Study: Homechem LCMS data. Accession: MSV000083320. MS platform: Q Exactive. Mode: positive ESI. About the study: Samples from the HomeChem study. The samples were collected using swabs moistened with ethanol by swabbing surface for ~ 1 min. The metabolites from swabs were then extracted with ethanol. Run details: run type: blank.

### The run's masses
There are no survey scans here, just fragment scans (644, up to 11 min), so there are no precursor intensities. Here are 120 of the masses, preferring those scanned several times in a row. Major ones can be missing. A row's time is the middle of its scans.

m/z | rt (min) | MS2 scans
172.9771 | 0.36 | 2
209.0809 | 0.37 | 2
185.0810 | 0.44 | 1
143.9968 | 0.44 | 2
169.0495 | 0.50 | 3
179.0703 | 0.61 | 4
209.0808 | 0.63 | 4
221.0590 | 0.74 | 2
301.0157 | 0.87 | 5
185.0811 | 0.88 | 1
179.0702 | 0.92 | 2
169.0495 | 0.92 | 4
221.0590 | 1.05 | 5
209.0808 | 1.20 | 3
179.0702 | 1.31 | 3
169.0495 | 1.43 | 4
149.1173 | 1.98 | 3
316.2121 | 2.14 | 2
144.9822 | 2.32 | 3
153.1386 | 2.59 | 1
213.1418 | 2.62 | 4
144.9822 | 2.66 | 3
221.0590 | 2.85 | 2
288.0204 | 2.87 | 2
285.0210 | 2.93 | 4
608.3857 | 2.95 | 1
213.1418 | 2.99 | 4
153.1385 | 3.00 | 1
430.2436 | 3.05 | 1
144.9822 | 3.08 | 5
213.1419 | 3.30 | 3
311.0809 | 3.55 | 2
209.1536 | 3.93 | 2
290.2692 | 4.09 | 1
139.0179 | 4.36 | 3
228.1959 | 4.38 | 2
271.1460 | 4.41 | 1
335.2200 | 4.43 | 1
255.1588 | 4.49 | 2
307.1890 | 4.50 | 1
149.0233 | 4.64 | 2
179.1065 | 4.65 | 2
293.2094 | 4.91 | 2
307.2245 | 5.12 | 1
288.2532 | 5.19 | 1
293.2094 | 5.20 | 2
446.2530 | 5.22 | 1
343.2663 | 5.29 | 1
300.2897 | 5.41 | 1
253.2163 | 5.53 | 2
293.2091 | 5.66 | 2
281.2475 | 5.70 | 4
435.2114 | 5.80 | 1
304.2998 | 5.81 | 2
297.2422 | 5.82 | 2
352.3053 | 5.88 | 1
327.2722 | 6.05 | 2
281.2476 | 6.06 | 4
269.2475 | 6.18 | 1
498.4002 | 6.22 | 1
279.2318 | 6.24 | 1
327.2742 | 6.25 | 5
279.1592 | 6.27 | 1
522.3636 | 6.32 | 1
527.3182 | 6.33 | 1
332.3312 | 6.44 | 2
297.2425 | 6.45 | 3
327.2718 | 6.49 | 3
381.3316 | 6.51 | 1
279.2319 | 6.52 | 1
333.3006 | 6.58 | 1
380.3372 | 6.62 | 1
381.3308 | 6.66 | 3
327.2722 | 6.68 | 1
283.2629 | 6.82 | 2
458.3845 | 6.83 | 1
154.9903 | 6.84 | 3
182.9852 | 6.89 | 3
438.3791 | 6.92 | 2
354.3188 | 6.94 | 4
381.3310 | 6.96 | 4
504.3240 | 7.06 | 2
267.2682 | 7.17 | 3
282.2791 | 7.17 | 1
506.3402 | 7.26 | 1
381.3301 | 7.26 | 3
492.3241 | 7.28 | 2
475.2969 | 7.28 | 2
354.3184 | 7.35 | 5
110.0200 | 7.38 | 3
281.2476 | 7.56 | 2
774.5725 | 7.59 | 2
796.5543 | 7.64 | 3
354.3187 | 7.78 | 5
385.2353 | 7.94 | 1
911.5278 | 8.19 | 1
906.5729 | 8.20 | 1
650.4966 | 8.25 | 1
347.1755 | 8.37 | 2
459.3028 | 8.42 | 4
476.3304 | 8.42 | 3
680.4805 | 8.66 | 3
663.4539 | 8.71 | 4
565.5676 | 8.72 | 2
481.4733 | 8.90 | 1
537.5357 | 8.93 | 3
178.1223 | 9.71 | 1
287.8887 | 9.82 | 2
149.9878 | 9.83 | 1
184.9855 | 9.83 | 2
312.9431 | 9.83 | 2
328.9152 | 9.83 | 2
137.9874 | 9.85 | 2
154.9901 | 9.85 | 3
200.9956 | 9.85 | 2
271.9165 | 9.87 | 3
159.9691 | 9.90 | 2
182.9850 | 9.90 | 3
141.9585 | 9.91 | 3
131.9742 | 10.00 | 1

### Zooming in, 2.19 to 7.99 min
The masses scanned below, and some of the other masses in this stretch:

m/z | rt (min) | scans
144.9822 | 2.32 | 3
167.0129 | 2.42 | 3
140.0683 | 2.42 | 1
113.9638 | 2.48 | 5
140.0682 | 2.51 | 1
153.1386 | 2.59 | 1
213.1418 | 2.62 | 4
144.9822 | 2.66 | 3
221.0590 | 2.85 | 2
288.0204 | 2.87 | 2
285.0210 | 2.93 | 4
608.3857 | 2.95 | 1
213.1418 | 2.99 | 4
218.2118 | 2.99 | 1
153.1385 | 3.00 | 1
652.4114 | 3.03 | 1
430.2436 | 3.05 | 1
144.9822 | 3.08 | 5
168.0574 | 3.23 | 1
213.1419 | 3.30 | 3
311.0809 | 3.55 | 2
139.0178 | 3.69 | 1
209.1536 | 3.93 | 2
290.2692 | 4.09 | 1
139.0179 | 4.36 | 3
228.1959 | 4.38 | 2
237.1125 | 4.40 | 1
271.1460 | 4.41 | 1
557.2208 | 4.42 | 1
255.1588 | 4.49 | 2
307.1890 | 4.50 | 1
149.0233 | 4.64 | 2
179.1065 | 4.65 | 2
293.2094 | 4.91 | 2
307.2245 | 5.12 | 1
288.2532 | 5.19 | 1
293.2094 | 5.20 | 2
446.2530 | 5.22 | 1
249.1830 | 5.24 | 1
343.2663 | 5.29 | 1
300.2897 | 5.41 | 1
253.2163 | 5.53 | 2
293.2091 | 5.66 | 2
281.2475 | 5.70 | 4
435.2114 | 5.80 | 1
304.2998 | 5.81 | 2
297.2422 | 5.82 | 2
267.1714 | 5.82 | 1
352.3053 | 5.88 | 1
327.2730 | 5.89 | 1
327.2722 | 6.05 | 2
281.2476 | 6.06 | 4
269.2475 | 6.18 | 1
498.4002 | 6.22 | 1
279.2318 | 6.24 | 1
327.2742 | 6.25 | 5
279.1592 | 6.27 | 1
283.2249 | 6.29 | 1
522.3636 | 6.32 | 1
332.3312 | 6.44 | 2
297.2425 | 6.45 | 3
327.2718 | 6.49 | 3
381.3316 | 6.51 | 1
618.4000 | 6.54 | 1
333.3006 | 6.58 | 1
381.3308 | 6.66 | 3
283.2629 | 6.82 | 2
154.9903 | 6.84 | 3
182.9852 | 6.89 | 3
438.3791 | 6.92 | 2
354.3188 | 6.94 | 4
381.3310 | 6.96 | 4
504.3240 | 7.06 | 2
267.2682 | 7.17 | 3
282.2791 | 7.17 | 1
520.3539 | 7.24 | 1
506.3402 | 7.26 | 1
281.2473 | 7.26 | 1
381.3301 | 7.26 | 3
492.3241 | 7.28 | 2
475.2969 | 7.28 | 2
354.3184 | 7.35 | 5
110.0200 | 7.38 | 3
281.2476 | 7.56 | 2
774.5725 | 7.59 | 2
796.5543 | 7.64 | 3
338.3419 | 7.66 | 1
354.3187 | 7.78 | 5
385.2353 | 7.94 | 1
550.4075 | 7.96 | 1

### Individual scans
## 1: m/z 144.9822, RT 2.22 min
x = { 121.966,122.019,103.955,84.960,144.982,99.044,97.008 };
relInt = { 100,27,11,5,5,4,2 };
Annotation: Likely inorganic or metal-containing ion.

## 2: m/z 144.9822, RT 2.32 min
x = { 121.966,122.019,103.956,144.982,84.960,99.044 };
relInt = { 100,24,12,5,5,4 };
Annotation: Likely inorganic or metal-containing ion.

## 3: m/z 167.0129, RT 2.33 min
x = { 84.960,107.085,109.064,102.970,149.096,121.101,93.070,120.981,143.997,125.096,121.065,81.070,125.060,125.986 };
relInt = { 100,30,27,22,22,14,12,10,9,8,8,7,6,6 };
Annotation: Likely calcium adduct ion: CaC5H7N2O2+.

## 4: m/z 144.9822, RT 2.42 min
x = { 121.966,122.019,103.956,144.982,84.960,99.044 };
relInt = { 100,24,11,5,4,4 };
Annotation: Likely inorganic or metal-containing ion.

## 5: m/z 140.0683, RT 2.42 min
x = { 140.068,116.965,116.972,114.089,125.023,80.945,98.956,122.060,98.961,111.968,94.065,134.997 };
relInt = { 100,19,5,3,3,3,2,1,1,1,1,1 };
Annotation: Likely inorganic or metal-containing ion.

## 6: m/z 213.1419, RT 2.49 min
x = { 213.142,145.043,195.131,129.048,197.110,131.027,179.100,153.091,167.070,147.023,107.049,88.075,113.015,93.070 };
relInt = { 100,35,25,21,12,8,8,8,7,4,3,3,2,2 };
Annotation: Losses from the precursor: H2O to 195.131. Fragments with one fitting formula: 93.070 C7H9+.

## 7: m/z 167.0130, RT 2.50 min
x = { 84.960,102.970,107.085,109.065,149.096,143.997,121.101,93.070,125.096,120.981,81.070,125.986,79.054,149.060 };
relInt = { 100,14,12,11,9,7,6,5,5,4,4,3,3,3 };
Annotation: Likely calcium adduct ion: CaC5H7N2O2+.

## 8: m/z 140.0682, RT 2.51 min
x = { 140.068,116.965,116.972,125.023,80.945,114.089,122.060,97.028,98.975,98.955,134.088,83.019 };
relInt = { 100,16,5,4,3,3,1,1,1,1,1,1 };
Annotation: Likely inorganic or metal-containing ion.

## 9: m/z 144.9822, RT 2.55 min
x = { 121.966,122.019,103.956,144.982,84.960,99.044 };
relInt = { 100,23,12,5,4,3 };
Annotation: Likely inorganic or metal-containing ion.

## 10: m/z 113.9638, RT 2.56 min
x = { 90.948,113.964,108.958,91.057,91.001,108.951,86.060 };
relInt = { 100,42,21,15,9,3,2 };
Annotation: Likely inorganic or metal-containing ion. A better scan would help confirm this.

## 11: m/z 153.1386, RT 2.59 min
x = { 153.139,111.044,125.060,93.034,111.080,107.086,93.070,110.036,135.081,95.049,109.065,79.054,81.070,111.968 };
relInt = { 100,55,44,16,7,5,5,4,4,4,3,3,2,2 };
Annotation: Best ion formula, uncertain: C9H17N2+. This spectrum alone may not be enough to confirm it.

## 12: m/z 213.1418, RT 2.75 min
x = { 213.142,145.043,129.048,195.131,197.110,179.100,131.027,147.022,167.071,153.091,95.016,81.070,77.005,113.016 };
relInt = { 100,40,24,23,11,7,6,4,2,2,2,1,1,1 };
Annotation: Losses from the precursor: H2O to 195.131.

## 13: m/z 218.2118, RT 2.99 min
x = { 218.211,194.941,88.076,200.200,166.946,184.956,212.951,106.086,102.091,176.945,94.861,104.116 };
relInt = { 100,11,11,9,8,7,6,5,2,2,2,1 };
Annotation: The ion is C12H28NO2+.

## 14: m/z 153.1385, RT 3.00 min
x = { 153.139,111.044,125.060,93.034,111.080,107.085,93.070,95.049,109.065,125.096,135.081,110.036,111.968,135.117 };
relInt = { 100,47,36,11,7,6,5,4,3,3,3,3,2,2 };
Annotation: Best ion formula, uncertain: C9H17N2+. This spectrum alone may not be enough to confirm it.

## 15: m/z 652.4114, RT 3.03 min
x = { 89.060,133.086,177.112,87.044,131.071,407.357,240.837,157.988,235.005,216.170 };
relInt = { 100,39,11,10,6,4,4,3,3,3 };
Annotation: Likely HO-PEG14-OH, OCCOCCOCCOCCOCCOCCOCCOCCOCCOCCOCCOCCOCCOCCO (C28H58O15, [M+NH4]+). Likely class: Organooxygen compounds.
Fragment ions:
  177.112 C8H17O4+ (piece *CCOCCOCCOCCO)
  133.086 C6H13O3+ (piece *CCOCCOCCO)
  131.071 C6H11O3+
  89.060 C4H9O2+ (piece *CCOCCO)
  87.044 C4H7O2+
Structure candidates for C28H58O15 [M+NH4]+, most likely first:
  HO-PEG14-OH, OCCOCCOCCOCCOCCOCCOCCOCCOCCOCCOCCOCCOCCOCCO (0.85)
  something else (0.15)

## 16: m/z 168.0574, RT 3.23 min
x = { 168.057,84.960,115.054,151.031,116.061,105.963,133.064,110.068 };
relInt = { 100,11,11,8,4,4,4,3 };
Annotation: The ion is C9H11ClN+. May be an in-source fragment.

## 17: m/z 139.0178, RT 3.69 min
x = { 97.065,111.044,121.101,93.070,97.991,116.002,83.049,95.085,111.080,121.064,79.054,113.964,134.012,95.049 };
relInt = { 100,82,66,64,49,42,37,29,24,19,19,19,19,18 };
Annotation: Likely inorganic or metal-containing ion. A better scan would help confirm this.

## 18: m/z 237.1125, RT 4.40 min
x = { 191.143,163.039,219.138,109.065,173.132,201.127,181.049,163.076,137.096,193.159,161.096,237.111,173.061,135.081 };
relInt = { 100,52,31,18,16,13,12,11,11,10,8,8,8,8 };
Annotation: Best ion formula, uncertain: C13H17O4+.

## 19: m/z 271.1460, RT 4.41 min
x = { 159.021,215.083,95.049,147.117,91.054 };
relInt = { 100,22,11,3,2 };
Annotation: C14H24O3P+; most likely C14H23O3P as [M+H]+. No structure assigned. Likely class: Benzene and substituted derivatives.
Fragment ions:
  215.083 C10H16O3P+ (loss of C4H8)
  159.021 C6H8O3P+
Structure candidates for C14H23O3P [M+H]+, most likely first:
  (2,4-ditert-butylphenyl) dihydrogen phosphite, CC(C)(C)c1ccc(OP(O)O)c(C(C)(C)C)c1 (0.36)
  something else (0.64)

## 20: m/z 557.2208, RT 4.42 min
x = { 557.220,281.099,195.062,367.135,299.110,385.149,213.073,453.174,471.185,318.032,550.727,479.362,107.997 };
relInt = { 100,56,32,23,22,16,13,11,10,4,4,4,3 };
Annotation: Likely CC(O)CC(=O)OC(C)CC(=O)OC(C)CC(=O)OC(C)CC(=O)OC(C)CC(=O)OC(C)CC(=O)O (C24H38O13, [M+Na]+). Likely class: Carboxylic acids and derivatives.
Fragment ions:
  557.220 C24H38NaO13+ precursor
  385.149 C18H25O9+
  367.135 C16H24NaO8+
  299.110 C12H20NaO7+
  281.099 C12H18NaO6+
  213.073 C8H14NaO5+
  195.062 C8H12NaO4+
Structure candidates for C24H38O13 [M+Na]+, most likely first:
  CC(O)CC(=O)OC(C)CC(=O)OC(C)CC(=O)OC(C)CC(=O)OC(C)CC(=O)OC(C)CC(=O)O (0.79)
  something else (0.21)

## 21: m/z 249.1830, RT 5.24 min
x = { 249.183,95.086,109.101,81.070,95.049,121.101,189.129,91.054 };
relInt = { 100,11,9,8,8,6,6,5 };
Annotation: C14H26NaO2+; most likely C14H26O2 as [M+Na]+. No structure assigned. Another ion of the same compound would help confirm this.
Fragment ions:
  249.183 C14H26NaO2+ precursor
  121.101 C9H13+
  109.101 C8H13+
  95.086 C7H11+
  95.049 C6H7O+
  91.054 C7H7+
  81.070 C6H9+

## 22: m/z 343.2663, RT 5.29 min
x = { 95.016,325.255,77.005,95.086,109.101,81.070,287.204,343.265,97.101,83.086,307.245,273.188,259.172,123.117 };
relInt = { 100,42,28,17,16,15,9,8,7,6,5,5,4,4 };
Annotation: C20H39O2S+; most likely C20H38O2S as [M+H]+. No structure assigned.
Fragment ions:
  343.265 C20H39O2S+ precursor
  325.255 C20H37OS+ (loss of H2O)
  307.245 C20H35S+ (loss of 2 H2O)
  287.204 C16H31O2S+ (loss of C4H8)
  273.188 C15H29O2S+ (loss of C5H10)
  259.172 C14H27O2S+ (loss of C6H12)
  123.117 C9H15+
  109.101 C8H13+
  97.101 C7H13+
  95.086 C7H11+
  95.016 C2H7O2S+
  83.086 C6H11+
  81.070 C6H9+
  77.005 C2H5OS+
Structure candidates for C20H38O2S [M+H]+, most likely first:
  CCCCCC=CCC=CCCCCCCCCS(=O)CCO (in silico) (0.18)
  something else (0.82)

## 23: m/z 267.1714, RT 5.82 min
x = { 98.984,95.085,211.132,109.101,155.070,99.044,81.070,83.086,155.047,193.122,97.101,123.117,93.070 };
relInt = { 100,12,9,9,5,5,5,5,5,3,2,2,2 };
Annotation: Likely Tributyl phosphate, CCCCOP(=O)(OCCCC)OCCCC (C12H27O4P, [M+H]+). Likely class: Organic phosphoric acids and derivatives.
Fragment ions:
  155.047 C4H12O4P+
  109.101 C8H13+
  98.984 H4O4P+
  95.085 C7H11+
  83.086 C6H11+
  81.070 C6H9+
Structure candidates for C12H27O4P [M+H]+, most likely first:
  Tributyl phosphate, CCCCOP(=O)(OCCCC)OCCCC (0.87)
  something else (0.13)

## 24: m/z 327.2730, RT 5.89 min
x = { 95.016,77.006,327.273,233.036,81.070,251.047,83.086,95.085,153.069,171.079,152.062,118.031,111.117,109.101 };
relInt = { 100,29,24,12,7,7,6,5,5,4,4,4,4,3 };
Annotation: Fragments with one fitting formula: 95.085 C7H11+, 83.086 C6H11+, 81.070 C6H9+.

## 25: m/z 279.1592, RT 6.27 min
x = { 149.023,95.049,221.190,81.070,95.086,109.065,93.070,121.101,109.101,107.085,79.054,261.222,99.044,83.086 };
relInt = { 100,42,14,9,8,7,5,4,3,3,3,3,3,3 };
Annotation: C16H23O4+; most likely C16H22O4 as [M+H]+. No structure assigned. Likely class: Benzene and substituted derivatives.
Fragment ions:
  149.023 C8H5O3+
  121.101 C9H13+
  109.065 C7H9O+
  95.086 C7H11+
  95.049 C6H7O+
  93.070 C7H9+
  81.070 C6H9+
Structure candidates for C16H22O4 [M+H]+, most likely first:
  Dibutyl phthalate, CCCCOC(=O)c1ccccc1C(=O)OCCCC (0.22)
  Diisobutyl phthalate, CC(C)COC(=O)c1ccccc1C(=O)OCC(C)C (0.10)
  MEHP, CCCCC(CC)COC(=O)c1ccccc1C(=O)O (0.06)
  Octyl hydrogen phthalate, CCCCCCCCOC(=O)c1ccccc1C(=O)O (0.05)
  di-sec-butyl phthalate, CCC(C)OC(=O)c1ccccc1C(=O)OC(C)CC (0.03)
  something else (0.54)

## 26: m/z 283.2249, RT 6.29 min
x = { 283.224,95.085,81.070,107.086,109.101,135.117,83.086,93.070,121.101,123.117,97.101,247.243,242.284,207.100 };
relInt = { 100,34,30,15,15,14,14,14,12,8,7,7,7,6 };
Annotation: Formula candidates: C15H32NaO3+ 0.08. Fragments with one fitting formula: 135.117 C10H15+, 121.101 C9H13+, 109.101 C8H13+, 107.086 C8H11+, 95.085 C7H11+, 93.070 C7H9+, 83.086 C6H11+, 81.070 C6H9+.

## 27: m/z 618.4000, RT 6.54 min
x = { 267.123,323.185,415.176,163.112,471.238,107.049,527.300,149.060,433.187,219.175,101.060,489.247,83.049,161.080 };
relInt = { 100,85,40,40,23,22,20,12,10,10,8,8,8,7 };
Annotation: C35H56NO8+; most likely C35H52O8 as [M+NH4]+. No structure assigned.
Fragment ions:
  489.247 C27H37O8+
  433.187 C23H29O8+
  323.185 C18H27O5+
  267.123 C14H19O5+
  219.175 C15H23O+
  163.112 C11H15O+
  161.080 C7H13O4+
  149.060 C9H9O2+
  107.049 C7H7O+
  101.060 C5H9O2+
  83.049 C5H7O+
Structure candidates for C35H52O8 [M+NH4]+, most likely first:
  CC(C)(C)c1cc(CCC(=O)OCC(CO)(CO)COC(=O)CCc2cc(C(C)(C)C)c(O)c(C(C)(C)C)c2)ccc1O (in silico) (0.16)
  something else (0.84)

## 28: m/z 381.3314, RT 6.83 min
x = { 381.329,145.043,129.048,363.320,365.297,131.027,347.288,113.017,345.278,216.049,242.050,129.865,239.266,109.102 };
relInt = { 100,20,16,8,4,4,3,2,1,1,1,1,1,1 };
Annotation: Losses from the precursor: H2O to 363.320. Fragments with one fitting formula: 109.102 C8H13+.

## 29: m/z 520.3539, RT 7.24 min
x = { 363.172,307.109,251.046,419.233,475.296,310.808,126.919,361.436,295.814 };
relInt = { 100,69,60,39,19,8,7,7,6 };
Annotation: [M+NH4]+ of C30H47O4P; best candidate, uncertain: bis(2,4-ditert-butylphenyl) ethyl phosphate, CCOP(=O)(Oc1ccc(C(C)(C)C)cc1C(C)(C)C)Oc1ccc(C(C)(C)C)cc1C(C)(C)C.
Fragment ions:
  475.296 C28H44O4P+ (loss of C2H7N)
  419.233 C24H36O4P+
  363.172 C20H28O4P+
  307.109 C16H20O4P+
  251.046 C12H12O4P+
Structure candidates for C30H47O4P [M+NH4]+, most likely first:
  bis(2,4-ditert-butylphenyl) ethyl phosphate, CCOP(=O)(Oc1ccc(C(C)(C)C)cc1C(C)(C)C)Oc1ccc(C(C)(C)C)cc1C(C)(C)C (0.64)
  something else (0.36)

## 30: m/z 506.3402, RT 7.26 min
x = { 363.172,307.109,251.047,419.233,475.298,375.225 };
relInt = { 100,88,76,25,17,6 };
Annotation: Formula candidates: C29H49NO4P+ 0.83. Top candidate: [M+H]+ of C29H48NO4P. Assuming C29H49NO4P+: peaks explained: 475.298 C28H44O4P+, 419.233 C24H36O4P+, 363.172 C20H28O4P+, 307.109 C16H20O4P+, 251.047 C12H12O4P+. Losses from the precursor: CH5N to 475.298.

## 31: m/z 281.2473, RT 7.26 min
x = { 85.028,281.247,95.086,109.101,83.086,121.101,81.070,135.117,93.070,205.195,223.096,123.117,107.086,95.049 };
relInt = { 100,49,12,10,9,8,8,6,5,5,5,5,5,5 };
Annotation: C18H33O2+; most likely C18H32O2 as [M+H]+. No structure assigned.
Fragment ions:
  281.247 C18H33O2+ precursor
  205.195 C15H25+ (loss of C3H8O2)
  135.117 C10H15+
  123.117 C9H15+
  121.101 C9H13+
  109.101 C8H13+
  107.086 C8H11+
  95.086 C7H11+
  95.049 C6H7O+
  93.070 C7H9+
  85.028 C4H5O2+
  83.086 C6H11+
  81.070 C6H9+
Structure candidates for C18H32O2 [M+H]+, most likely first:
  CCCCCCCCCCCCC1CC(=O)C=C(C)O1 (in silico) (0.14)
  5,5-dihexylcyclohexane-1,3-dione, CCCCCCC1(CCCCCC)CC(=O)CC(=O)C1 (0.04)
  something else (0.82)

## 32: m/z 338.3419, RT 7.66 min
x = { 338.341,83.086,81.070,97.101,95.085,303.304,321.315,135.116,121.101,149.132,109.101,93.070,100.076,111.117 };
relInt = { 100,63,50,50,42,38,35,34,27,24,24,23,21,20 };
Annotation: C22H44NO+; most likely C22H43NO as [M+H]+. No structure assigned. Likely class: Fatty Acyls.
Fragment ions:
  338.341 C22H44NO+ precursor
  321.315 C22H41O+ (loss of NH3)
  303.304 C22H39+ (loss of H2O + NH3)
  149.132 C11H17+
  135.116 C10H15+
  121.101 C9H13+
  111.117 C8H15+
  109.101 C8H13+
  100.076 C5H10NO+
  97.101 C7H13+
  95.085 C7H11+
  93.070 C7H9+
  83.086 C6H11+
  81.070 C6H9+

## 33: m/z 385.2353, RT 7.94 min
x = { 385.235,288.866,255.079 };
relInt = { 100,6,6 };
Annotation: Best ion formula, uncertain: C22H34NaO4+. A better scan would help confirm this.

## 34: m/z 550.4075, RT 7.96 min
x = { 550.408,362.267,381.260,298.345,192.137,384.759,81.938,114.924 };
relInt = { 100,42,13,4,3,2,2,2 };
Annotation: Best ion formula, uncertain: C30H57NNaO6+. Another ion of the same compound would help confirm this.
Fragment ions:
  550.408 C30H57NNaO6+ precursor
  362.267 C20H37NNaO3+

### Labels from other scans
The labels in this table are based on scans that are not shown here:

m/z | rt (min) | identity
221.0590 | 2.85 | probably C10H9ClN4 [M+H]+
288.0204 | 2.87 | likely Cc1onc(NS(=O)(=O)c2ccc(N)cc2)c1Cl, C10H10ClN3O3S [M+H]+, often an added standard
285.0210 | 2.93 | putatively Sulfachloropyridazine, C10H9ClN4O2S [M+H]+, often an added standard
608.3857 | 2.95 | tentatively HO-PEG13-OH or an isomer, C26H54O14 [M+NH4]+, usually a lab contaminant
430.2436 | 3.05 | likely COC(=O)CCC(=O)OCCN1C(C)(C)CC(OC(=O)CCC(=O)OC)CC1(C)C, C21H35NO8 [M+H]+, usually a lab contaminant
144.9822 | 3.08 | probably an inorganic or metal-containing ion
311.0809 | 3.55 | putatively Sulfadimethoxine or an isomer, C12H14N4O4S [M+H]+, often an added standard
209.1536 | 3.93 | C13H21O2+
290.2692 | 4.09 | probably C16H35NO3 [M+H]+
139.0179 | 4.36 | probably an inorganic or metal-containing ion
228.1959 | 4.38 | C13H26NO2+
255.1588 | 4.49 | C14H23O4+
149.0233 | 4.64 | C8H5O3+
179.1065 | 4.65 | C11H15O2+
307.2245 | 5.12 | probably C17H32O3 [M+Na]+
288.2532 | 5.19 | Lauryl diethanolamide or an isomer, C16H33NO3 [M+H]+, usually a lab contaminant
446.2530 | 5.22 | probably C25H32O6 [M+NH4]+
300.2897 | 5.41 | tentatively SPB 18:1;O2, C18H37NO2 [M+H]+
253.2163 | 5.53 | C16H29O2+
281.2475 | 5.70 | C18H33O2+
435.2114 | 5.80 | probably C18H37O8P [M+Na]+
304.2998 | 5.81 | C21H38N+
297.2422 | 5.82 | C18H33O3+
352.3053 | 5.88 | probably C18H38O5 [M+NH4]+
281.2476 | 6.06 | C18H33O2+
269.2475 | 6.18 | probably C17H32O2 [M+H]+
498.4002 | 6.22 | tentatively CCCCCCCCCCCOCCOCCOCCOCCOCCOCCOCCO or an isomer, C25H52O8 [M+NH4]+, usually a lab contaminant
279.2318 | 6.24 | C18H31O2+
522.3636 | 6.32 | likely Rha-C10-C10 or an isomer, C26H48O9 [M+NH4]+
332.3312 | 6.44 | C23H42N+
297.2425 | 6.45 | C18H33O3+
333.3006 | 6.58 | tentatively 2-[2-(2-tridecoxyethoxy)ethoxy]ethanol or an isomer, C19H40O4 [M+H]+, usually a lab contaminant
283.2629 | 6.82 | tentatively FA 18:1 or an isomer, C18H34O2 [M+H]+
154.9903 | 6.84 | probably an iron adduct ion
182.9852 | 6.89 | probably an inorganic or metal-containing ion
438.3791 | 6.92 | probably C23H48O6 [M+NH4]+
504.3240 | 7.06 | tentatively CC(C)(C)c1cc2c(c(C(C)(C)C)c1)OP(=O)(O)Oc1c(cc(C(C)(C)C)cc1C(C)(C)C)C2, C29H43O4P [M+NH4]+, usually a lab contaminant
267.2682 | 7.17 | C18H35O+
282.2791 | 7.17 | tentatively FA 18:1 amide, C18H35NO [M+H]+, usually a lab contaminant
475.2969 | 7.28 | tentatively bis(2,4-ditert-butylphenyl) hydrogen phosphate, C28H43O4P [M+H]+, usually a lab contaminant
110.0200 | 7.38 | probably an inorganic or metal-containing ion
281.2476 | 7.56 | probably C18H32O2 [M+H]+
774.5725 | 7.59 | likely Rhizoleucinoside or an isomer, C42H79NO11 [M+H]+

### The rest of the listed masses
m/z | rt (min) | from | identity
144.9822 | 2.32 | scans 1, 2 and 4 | probably an inorganic or metal-containing ion
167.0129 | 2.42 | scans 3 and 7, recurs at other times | probably a calcium adduct ion (perhaps background, or a peak's tail)
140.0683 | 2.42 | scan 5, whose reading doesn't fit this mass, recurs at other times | unassigned (perhaps background, or a peak's tail)
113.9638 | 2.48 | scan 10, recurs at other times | probably an inorganic or metal-containing ion (perhaps background, or a peak's tail)
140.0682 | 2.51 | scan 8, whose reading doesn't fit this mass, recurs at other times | unassigned (perhaps background, or a peak's tail)
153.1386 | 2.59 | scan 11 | tentatively C9H17N2+
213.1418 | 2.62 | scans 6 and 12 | unassigned
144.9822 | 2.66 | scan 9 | probably an inorganic or metal-containing ion
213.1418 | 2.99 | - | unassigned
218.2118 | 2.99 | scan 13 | probably C12H28NO2+
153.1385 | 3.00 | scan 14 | tentatively C9H17N2+
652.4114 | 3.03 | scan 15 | likely HO-PEG14-OH, C28H58O15 [M+NH4]+, usually a lab contaminant
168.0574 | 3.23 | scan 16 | probably C9H11ClN+
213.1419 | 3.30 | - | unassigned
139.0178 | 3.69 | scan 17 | probably an inorganic or metal-containing ion
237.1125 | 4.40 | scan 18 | tentatively C13H17O4+
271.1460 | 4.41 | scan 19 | probably C14H23O3P [M+H]+
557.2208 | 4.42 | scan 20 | likely CC(O)CC(=O)OC(C)CC(=O)OC(C)CC(=O)OC(C)CC(=O)OC(C)CC(=O)OC(C)CC(=O)O, C24H38O13 [M+Na]+, usually a lab contaminant
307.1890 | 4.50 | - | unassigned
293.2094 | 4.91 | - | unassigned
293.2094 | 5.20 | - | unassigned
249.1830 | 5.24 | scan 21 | probably C14H26O2 [M+Na]+
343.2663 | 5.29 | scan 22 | probably C20H38O2S [M+H]+
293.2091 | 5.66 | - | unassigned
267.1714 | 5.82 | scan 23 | likely Tributyl phosphate, C12H27O4P [M+H]+, usually a lab contaminant
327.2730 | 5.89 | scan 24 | unassigned
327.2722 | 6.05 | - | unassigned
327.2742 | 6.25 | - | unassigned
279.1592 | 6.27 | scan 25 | probably C16H22O4 [M+H]+
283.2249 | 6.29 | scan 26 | unassigned
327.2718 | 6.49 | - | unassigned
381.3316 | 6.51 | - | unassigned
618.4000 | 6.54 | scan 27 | probably C35H52O8 [M+NH4]+
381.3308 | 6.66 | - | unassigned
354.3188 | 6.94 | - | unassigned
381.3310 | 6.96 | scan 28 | unassigned
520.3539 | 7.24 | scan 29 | tentatively bis(2,4-ditert-butylphenyl) ethyl phosphate, C30H47O4P [M+NH4]+, usually a lab contaminant
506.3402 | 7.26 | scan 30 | unassigned
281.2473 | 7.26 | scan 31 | probably C18H32O2 [M+H]+
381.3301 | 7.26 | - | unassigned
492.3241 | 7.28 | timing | probably [M+NH4]+ of the molecule that gives 475.2969 (C28H43O4P), usually a lab contaminant
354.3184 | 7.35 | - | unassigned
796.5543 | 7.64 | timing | probably [M+Na]+ of the molecule that gives 774.5725 (likely Rhizoleucinoside or an isomer)
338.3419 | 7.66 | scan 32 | probably C22H43NO [M+H]+
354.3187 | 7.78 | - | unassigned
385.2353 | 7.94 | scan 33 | tentatively C22H34NaO4+
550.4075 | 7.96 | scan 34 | tentatively C30H57NNaO6+

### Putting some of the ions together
- At 7.28 min, 2 masses probably come from one molecule, tentatively bis(2,4-ditert-butylphenyl) hydrogen phosphate (C28H43O4P), usually a lab contaminant: 475.2969 [M+H]+ and 492.3241 [M+NH4]+.
- At 7.59 min, 2 masses probably come from one molecule, likely Rhizoleucinoside or an isomer (C42H79NO11): 774.5725 [M+H]+ and 796.5543 [M+Na]+.